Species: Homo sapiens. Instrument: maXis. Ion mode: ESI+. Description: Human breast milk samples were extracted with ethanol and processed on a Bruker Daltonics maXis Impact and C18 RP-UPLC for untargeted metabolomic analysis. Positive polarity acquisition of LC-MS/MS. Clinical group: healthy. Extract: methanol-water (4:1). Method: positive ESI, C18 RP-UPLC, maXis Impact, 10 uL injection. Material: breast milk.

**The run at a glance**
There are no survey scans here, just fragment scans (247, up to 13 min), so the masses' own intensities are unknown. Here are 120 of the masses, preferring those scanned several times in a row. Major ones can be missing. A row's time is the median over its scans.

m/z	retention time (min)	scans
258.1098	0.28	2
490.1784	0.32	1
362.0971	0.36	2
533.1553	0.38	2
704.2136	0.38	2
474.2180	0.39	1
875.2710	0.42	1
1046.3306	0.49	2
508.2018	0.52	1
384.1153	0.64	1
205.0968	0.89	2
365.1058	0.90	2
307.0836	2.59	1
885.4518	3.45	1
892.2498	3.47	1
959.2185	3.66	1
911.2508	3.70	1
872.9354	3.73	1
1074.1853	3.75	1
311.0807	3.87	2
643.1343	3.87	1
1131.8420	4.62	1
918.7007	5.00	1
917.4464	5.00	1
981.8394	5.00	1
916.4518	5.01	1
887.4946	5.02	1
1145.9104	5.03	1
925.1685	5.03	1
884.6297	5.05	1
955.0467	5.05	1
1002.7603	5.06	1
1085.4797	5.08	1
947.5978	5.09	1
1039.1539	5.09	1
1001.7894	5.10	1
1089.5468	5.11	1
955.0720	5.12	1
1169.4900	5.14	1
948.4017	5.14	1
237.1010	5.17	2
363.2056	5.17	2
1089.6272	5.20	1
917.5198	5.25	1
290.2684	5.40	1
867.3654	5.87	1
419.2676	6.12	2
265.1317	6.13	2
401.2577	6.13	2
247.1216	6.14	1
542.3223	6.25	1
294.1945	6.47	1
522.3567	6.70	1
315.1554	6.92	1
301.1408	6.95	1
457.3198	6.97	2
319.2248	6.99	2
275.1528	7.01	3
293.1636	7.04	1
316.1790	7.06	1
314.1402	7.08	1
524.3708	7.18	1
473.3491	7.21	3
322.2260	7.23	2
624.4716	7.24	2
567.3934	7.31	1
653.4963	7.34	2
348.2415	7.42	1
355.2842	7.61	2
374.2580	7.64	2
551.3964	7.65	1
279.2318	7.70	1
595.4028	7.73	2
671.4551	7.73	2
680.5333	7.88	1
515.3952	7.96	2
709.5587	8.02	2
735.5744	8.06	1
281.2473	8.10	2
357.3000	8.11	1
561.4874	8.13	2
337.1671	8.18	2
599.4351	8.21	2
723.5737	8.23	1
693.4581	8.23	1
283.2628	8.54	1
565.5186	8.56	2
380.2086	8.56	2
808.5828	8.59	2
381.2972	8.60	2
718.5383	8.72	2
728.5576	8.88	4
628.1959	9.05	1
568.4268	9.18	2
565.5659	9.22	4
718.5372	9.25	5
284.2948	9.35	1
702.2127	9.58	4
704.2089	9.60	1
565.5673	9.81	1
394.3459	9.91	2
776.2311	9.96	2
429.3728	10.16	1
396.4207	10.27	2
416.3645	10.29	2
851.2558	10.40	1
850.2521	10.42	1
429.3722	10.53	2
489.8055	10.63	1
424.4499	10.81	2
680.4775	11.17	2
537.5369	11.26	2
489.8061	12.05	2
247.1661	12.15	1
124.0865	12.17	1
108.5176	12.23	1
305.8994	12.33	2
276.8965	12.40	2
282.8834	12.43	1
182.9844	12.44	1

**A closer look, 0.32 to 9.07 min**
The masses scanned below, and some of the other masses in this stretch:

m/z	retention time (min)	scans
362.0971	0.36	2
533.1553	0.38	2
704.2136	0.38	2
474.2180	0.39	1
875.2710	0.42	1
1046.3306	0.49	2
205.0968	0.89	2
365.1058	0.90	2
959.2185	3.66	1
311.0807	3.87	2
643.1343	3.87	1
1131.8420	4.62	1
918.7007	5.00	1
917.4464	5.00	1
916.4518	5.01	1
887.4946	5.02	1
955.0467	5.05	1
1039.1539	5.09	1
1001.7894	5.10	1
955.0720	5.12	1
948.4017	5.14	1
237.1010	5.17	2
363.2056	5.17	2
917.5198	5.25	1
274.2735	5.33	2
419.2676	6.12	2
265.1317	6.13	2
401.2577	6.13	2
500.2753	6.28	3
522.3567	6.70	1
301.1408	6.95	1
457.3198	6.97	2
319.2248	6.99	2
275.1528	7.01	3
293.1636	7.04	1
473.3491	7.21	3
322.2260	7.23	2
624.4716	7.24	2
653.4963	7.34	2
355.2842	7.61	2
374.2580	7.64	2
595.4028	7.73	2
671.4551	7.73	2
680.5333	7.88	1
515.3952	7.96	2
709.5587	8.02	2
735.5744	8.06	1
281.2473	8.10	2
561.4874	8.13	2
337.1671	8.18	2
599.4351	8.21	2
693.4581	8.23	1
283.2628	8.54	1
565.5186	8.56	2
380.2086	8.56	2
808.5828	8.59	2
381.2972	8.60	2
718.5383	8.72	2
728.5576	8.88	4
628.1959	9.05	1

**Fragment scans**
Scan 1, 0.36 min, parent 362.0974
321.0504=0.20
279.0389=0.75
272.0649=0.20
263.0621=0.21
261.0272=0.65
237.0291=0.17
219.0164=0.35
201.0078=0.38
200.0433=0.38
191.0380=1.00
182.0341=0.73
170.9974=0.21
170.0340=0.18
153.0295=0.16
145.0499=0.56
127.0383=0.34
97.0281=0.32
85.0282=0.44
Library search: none. No formula scored well. Neutral losses: C6H12O6 to 182.0341. Small ions: 153.0295 C6H5N2O3+, 97.0281 C5H5O2+, 85.0282 C4H5O2+.

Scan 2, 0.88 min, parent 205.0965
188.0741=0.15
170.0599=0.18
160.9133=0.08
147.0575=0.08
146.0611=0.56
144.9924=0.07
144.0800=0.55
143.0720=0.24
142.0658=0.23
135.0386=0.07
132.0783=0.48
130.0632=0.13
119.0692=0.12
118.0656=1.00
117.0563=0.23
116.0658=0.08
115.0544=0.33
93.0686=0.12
C11H13N2O2+; most likely C11H12N2O2 as [M+H]+. No structure assigned. This scan alone may not settle the call.
Peak formulas, by exact mass: 115.0544 C9H7+; 117.0563 C8H7N+•; 118.0656 C8H8N+; 142.0658 C10H8N+; 143.0720 C10H9N+•; 144.0800 C10H10N+; 170.0599 C11H8NO+

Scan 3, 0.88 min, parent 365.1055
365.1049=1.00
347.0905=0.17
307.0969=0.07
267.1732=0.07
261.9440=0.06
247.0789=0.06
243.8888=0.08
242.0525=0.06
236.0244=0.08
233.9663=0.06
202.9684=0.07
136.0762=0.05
Composition C12H22NaO11+; not identified further. This scan alone may not settle the call.

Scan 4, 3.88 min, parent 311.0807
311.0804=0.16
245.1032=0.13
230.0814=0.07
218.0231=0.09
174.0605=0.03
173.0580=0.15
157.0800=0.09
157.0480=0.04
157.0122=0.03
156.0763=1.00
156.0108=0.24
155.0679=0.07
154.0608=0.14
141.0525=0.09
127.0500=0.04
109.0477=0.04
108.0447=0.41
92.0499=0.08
[M+H]+ of C12H14N4O4S, probably Sulfadimethoxine, COc1cc(NS(=O)(=O)c2ccc(N)cc2)nc(OC)n1. Likely class: Benzene and substituted derivatives.
Peak formulas, by exact mass: 92.0499 C6H6N+ (piece *c1ccc(N)cc1); 108.0447 C6H6NO+; 127.0500 C5H7N2O2+; 154.0608 C6H8N3O2+ (piece *Nc1cc(OC)nc(OC)n1); 156.0108 C6H6NO2S+ (piece *S(=O)(=O)c1ccc(N)cc1); 156.0763 C6H10N3O2+ (piece *Nc1cc(OC)nc(OC)n1); 173.0580 C9H7N3O+•; 218.0231 C6H8N3O4S+ (piece *S(=O)(=O)Nc1cc(OC)nc(OC)n1); 245.1032 C12H13N4O2+; 311.0804 C12H15N4O4S+ precursor
Possible structures for C12H14N4O4S [M+H]+ (probability): Sulfadimethoxine, COc1cc(NS(=O)(=O)c2ccc(N)cc2)nc(OC)n1 0.78; sulphamoprine, COc1cc(OC)nc(NS(=O)(=O)c2ccc(N)cc2)n1 0.09; Sulfadoxine, COc1ncnc(NS(=O)(=O)c2ccc(N)cc2)c1OC 0.05; something else 0.08

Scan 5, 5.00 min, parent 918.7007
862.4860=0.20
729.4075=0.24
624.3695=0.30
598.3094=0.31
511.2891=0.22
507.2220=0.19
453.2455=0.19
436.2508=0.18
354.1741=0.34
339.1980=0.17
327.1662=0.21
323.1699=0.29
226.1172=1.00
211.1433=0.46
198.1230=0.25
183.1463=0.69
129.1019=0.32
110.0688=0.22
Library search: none. No formula scored well. Small ions: 129.1019 C6H13N2O+.

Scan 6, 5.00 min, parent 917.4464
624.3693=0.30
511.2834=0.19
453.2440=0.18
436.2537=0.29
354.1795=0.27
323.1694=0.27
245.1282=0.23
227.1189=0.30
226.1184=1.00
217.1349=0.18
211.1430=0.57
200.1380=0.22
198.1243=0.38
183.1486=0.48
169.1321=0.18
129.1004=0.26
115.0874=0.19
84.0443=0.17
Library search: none. No formula scored well. Small ions: 84.0443 C4H6NO+. Commonly read as 84.0443 (glutamate or glutamine fragment), though other structures fit.

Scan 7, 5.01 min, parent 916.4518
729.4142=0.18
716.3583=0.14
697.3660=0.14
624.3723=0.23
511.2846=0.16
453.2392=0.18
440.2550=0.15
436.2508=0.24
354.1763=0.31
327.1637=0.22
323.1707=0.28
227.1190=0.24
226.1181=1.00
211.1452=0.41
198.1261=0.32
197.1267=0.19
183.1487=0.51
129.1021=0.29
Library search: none. No formula scored well. Small ions: 129.1021 C6H13N2O+.

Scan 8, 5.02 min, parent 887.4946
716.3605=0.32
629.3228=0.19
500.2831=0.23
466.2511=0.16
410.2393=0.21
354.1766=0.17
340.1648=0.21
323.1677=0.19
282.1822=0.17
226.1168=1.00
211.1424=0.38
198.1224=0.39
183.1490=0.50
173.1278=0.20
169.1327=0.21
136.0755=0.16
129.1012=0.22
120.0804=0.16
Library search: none. No formula scored well. Small ions: 136.0755 C8H10NO+, 120.0804 C8H10N+. Commonly read as 136.0755 (tyrosine immonium), 120.0804 (phenylalanine immonium), though other structures fit.

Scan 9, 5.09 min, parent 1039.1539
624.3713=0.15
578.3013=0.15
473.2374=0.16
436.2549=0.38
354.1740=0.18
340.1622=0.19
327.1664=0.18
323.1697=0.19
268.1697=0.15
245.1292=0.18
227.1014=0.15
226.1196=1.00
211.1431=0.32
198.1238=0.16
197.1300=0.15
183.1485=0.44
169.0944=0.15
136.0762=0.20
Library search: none. No formula scored well. Small ions: 136.0762 C8H10NO+. Commonly read as 136.0762 (tyrosine immonium), though other structures fit.

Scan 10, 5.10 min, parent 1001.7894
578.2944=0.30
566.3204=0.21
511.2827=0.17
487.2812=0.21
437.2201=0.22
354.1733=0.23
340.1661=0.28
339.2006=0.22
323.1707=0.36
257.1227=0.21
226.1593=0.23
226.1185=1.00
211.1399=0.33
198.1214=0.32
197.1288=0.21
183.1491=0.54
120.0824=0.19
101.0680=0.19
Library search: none. No formula scored well.

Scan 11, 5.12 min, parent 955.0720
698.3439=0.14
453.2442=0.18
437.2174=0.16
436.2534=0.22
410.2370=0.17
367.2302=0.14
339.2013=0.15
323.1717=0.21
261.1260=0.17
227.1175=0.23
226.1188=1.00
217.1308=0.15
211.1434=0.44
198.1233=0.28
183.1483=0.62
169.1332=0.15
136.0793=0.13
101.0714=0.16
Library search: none. No formula scored well. Small ions: 169.1332 C9H17N2O+, 101.0714 C4H9N2O+.

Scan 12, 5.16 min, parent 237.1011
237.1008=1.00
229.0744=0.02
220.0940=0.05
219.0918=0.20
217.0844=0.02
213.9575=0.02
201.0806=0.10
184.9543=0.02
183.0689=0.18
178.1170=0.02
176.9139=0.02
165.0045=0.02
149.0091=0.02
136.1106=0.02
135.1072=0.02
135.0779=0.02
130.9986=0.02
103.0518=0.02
Tentative composition C15H13N2O+. This scan alone may not settle the call.

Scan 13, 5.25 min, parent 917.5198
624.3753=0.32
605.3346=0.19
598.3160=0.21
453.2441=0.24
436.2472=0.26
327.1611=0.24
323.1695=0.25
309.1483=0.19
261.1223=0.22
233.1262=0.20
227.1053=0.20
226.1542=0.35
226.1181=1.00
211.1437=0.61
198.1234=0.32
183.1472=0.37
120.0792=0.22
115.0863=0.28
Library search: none. No formula scored well. Small ions: 115.0863 C5H11N2O+.

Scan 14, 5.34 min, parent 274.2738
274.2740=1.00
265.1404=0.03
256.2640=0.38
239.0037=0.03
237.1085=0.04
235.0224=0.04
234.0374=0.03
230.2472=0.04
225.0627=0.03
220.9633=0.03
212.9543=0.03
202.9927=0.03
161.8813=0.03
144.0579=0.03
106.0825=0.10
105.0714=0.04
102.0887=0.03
C16H36NO2+; most likely C16H35NO2 as [M+H]+. No structure assigned.
Peak formulas, by exact mass: 230.2472 C14H32NO+; 256.2640 C16H34NO+; 274.2740 C16H36NO2+ precursor
Possible structures (probability): Palmitic acid, CCCCCCCCCCCCCCCC(=O)O as [M+NH4]+ 0.19; Lauryldiethanolamine, CCCCCCCCCCCCN(CCO)CCO as [M+H]+ 0.10; something else 0.71

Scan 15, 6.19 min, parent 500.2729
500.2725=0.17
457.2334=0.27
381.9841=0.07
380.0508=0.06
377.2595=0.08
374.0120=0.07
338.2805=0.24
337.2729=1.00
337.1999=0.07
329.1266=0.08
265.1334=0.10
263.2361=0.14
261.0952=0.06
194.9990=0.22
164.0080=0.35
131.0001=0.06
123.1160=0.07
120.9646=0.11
Likely the lipid LPE 18:2 (C23H44NO7P, [M+Na]+).
Peak formulas, by exact mass: 123.1160 C9H15+; 164.0080 C2H8NNaO4P+; 263.2361 C18H31O+; 337.2729 C21H37O3+; 457.2334 C21H39NaO7P+; 500.2725 C23H44NNaO7P+ precursor

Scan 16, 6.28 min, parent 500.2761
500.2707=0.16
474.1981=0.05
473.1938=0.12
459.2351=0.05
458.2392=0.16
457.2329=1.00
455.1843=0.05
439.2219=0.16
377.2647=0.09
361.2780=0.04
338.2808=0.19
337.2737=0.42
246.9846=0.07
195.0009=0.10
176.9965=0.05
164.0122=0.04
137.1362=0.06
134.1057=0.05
Likely the lipid LPE 18:2 (C23H44NO7P, [M+Na]+). This scan alone may not settle the call.
Peak formulas, by exact mass: 337.2737 C21H37O3+; 377.2647 C21H38NaO4+; 439.2219 C21H37NaO6P+; 457.2329 C21H39NaO7P+; 500.2707 C23H44NNaO7P+ precursor

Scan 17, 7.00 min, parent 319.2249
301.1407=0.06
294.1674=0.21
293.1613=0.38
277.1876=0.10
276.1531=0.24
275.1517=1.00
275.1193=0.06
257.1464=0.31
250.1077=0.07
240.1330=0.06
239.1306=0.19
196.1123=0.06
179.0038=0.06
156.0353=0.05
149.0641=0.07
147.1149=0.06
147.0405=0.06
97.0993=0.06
Tentative composition C18H32NaO3+. This ion alone may not settle the call. Some main peaks are unassigned, so the spectrum may be mixed.

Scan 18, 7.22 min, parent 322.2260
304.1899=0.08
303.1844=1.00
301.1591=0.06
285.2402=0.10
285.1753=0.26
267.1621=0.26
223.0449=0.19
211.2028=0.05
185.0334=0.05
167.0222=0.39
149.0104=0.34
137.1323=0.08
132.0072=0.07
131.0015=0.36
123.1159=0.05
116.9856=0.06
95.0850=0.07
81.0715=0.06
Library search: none. No formula scored well. Small ions: 137.1323 C10H17+, 95.0850 C7H11+.

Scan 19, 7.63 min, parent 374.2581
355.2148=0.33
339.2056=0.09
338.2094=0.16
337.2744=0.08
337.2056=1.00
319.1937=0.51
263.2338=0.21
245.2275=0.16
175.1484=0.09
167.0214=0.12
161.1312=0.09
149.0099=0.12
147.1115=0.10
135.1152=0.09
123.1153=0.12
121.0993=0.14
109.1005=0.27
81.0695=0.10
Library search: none. No formula scored well. Small ions: 109.1005 C8H13+, 81.0695 C6H9+.

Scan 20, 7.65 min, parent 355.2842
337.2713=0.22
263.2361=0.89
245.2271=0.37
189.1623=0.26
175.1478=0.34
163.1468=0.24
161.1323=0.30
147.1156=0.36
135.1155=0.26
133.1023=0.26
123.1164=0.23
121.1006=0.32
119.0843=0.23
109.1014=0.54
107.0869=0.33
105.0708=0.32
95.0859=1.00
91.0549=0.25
C21H39O4+; most likely C21H38O4 as [M+H]+. No structure assigned.
Peak formulas, by exact mass: 91.0549 C7H7+; 95.0859 C7H11+; 109.1014 C8H13+; 121.1006 C9H13+; 123.1164 C9H15+; 161.1323 C12H17+; 175.1478 C13H19+; 245.2271 C18H29+; 263.2361 C18H31O+

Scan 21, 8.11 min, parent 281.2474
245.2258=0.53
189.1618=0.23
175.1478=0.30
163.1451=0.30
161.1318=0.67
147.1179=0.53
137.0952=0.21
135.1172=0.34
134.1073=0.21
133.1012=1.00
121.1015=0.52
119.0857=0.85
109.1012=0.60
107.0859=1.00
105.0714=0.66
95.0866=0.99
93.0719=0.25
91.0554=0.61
C18H33O2+; most likely C18H32O2 as [M+H]+. No structure assigned.
Peak formulas, by exact mass: 107.0859 C8H11+; 109.1012 C8H13+; 119.0857 C9H11+; 121.1015 C9H13+; 133.1012 C10H13+; 135.1172 C10H15+; 137.0952 C9H13O+; 245.2258 C18H29+

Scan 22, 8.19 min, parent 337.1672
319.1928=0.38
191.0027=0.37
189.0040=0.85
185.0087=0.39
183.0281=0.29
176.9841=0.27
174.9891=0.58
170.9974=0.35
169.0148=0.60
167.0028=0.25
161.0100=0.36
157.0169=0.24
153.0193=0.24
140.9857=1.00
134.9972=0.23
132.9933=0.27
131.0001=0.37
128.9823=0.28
Likely metal adduct ion.

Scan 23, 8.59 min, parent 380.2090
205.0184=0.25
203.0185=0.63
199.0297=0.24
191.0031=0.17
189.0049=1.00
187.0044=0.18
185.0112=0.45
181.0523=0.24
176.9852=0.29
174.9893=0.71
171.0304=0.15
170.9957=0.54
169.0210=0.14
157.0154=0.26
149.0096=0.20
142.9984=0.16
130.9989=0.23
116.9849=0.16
Likely metal adduct ion.

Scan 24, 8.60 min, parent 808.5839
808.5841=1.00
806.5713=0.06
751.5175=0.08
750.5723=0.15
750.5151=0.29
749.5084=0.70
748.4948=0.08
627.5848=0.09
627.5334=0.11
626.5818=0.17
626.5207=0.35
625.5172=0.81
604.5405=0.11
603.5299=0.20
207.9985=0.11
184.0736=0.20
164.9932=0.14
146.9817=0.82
Composition C44H84NNaO8P+; not identified further. Likely class: Glycerophospholipids.
Peak formulas, by exact mass: 146.9817 C2H5NaO4P+; 164.9932 C2H7NaO5P+; 207.9985 C3H8NNaO6P+; 603.5299 C37H72NaO4+; 627.5848 C39H80O3P+; 749.5084 C41H75NaO8P+; 750.5151 C41H76NaO8P+•; 808.5841 C44H84NNaO8P+ precursor

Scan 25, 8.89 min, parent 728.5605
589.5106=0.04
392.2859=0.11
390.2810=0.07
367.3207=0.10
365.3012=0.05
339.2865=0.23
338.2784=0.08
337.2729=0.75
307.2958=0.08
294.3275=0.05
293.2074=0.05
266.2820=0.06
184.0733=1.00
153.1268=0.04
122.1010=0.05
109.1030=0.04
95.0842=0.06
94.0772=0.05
Composition C41H79NO7P+; not identified further. Likely class: Glycerophospholipids. This scan alone may not settle the call.
Peak formulas, by exact mass: 153.1268 C10H17O+; 184.0733 C5H15NO4P+; 337.2729 C21H37O3+; 367.3207 C23H43O3+

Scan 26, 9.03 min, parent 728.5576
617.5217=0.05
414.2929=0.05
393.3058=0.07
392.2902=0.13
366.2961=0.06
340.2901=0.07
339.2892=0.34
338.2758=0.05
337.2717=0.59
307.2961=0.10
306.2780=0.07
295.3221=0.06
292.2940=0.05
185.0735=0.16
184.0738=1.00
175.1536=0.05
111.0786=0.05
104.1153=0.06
Composition C41H79NO7P+; not identified further. Likely class: Glycerophospholipids. This scan alone may not settle the call.
Peak formulas, by exact mass: 184.0738 C5H15NO4P+; 306.2780 C20H36NO+; 339.2892 C21H39O3+

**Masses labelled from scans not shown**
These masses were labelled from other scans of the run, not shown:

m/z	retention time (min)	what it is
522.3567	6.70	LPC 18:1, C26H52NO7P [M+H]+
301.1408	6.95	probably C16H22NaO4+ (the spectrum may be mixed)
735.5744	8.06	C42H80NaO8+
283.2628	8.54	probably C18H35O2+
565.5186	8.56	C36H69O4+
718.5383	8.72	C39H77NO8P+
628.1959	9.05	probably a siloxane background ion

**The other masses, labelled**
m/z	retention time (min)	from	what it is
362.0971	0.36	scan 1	unlabelled
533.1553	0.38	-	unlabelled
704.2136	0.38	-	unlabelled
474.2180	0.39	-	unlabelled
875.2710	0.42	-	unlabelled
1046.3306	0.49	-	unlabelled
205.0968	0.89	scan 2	probably C11H12N2O2 [M+H]+
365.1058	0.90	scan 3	probably C12H22NaO11+
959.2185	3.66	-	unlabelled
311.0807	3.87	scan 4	likely Sulfadimethoxine, C12H14N4O4S [M+H]+, often an added standard
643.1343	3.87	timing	probably [2M+Na]+ of the molecule that gives 311.0807 (likely Sulfadimethoxine), often an added standard
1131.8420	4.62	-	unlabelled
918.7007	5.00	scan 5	unlabelled
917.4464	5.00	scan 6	unlabelled
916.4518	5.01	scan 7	unlabelled
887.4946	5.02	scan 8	unlabelled
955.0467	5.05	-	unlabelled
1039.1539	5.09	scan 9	unlabelled
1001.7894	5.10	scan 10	unlabelled
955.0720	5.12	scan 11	unlabelled
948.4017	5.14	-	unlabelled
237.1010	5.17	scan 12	tentatively C15H13N2O+
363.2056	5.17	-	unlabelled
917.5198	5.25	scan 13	unlabelled
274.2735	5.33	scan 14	probably C16H35NO2 [M+H]+
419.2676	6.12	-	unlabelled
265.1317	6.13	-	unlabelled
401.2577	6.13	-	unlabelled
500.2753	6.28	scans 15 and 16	likely LPE 18:2, C23H44NO7P [M+Na]+
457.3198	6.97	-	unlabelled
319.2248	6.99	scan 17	tentatively C18H32NaO3+ (the spectrum may be mixed)
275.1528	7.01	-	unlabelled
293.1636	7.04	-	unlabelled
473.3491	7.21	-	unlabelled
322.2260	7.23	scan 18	unlabelled
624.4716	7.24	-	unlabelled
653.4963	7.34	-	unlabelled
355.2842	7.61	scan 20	probably C21H38O4 [M+H]+
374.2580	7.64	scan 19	unlabelled
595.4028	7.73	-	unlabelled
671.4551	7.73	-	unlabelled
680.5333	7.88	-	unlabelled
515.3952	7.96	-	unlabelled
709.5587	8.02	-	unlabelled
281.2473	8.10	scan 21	probably C18H32O2 [M+H]+
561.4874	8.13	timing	probably [2M+H]+ of the molecule that gives 281.2473 (C18H32O2)
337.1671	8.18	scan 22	probably a metal adduct ion
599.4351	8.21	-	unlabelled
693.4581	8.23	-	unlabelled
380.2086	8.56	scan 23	probably a metal adduct ion
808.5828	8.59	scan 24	C44H84NNaO8P+
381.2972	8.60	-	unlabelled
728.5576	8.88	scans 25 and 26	probably C41H79NO7P+

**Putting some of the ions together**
- At 3.87 min, 2 masses probably come from one molecule, likely Sulfadimethoxine (C12H14N4O4S), often an added standard: 311.0807 [M+H]+ and 643.1343 [2M+Na]+.
- At 8.10 min, 2 masses probably come from one molecule, C18H32O2: 281.2473 [M+H]+ and 561.4874 [2M+H]+.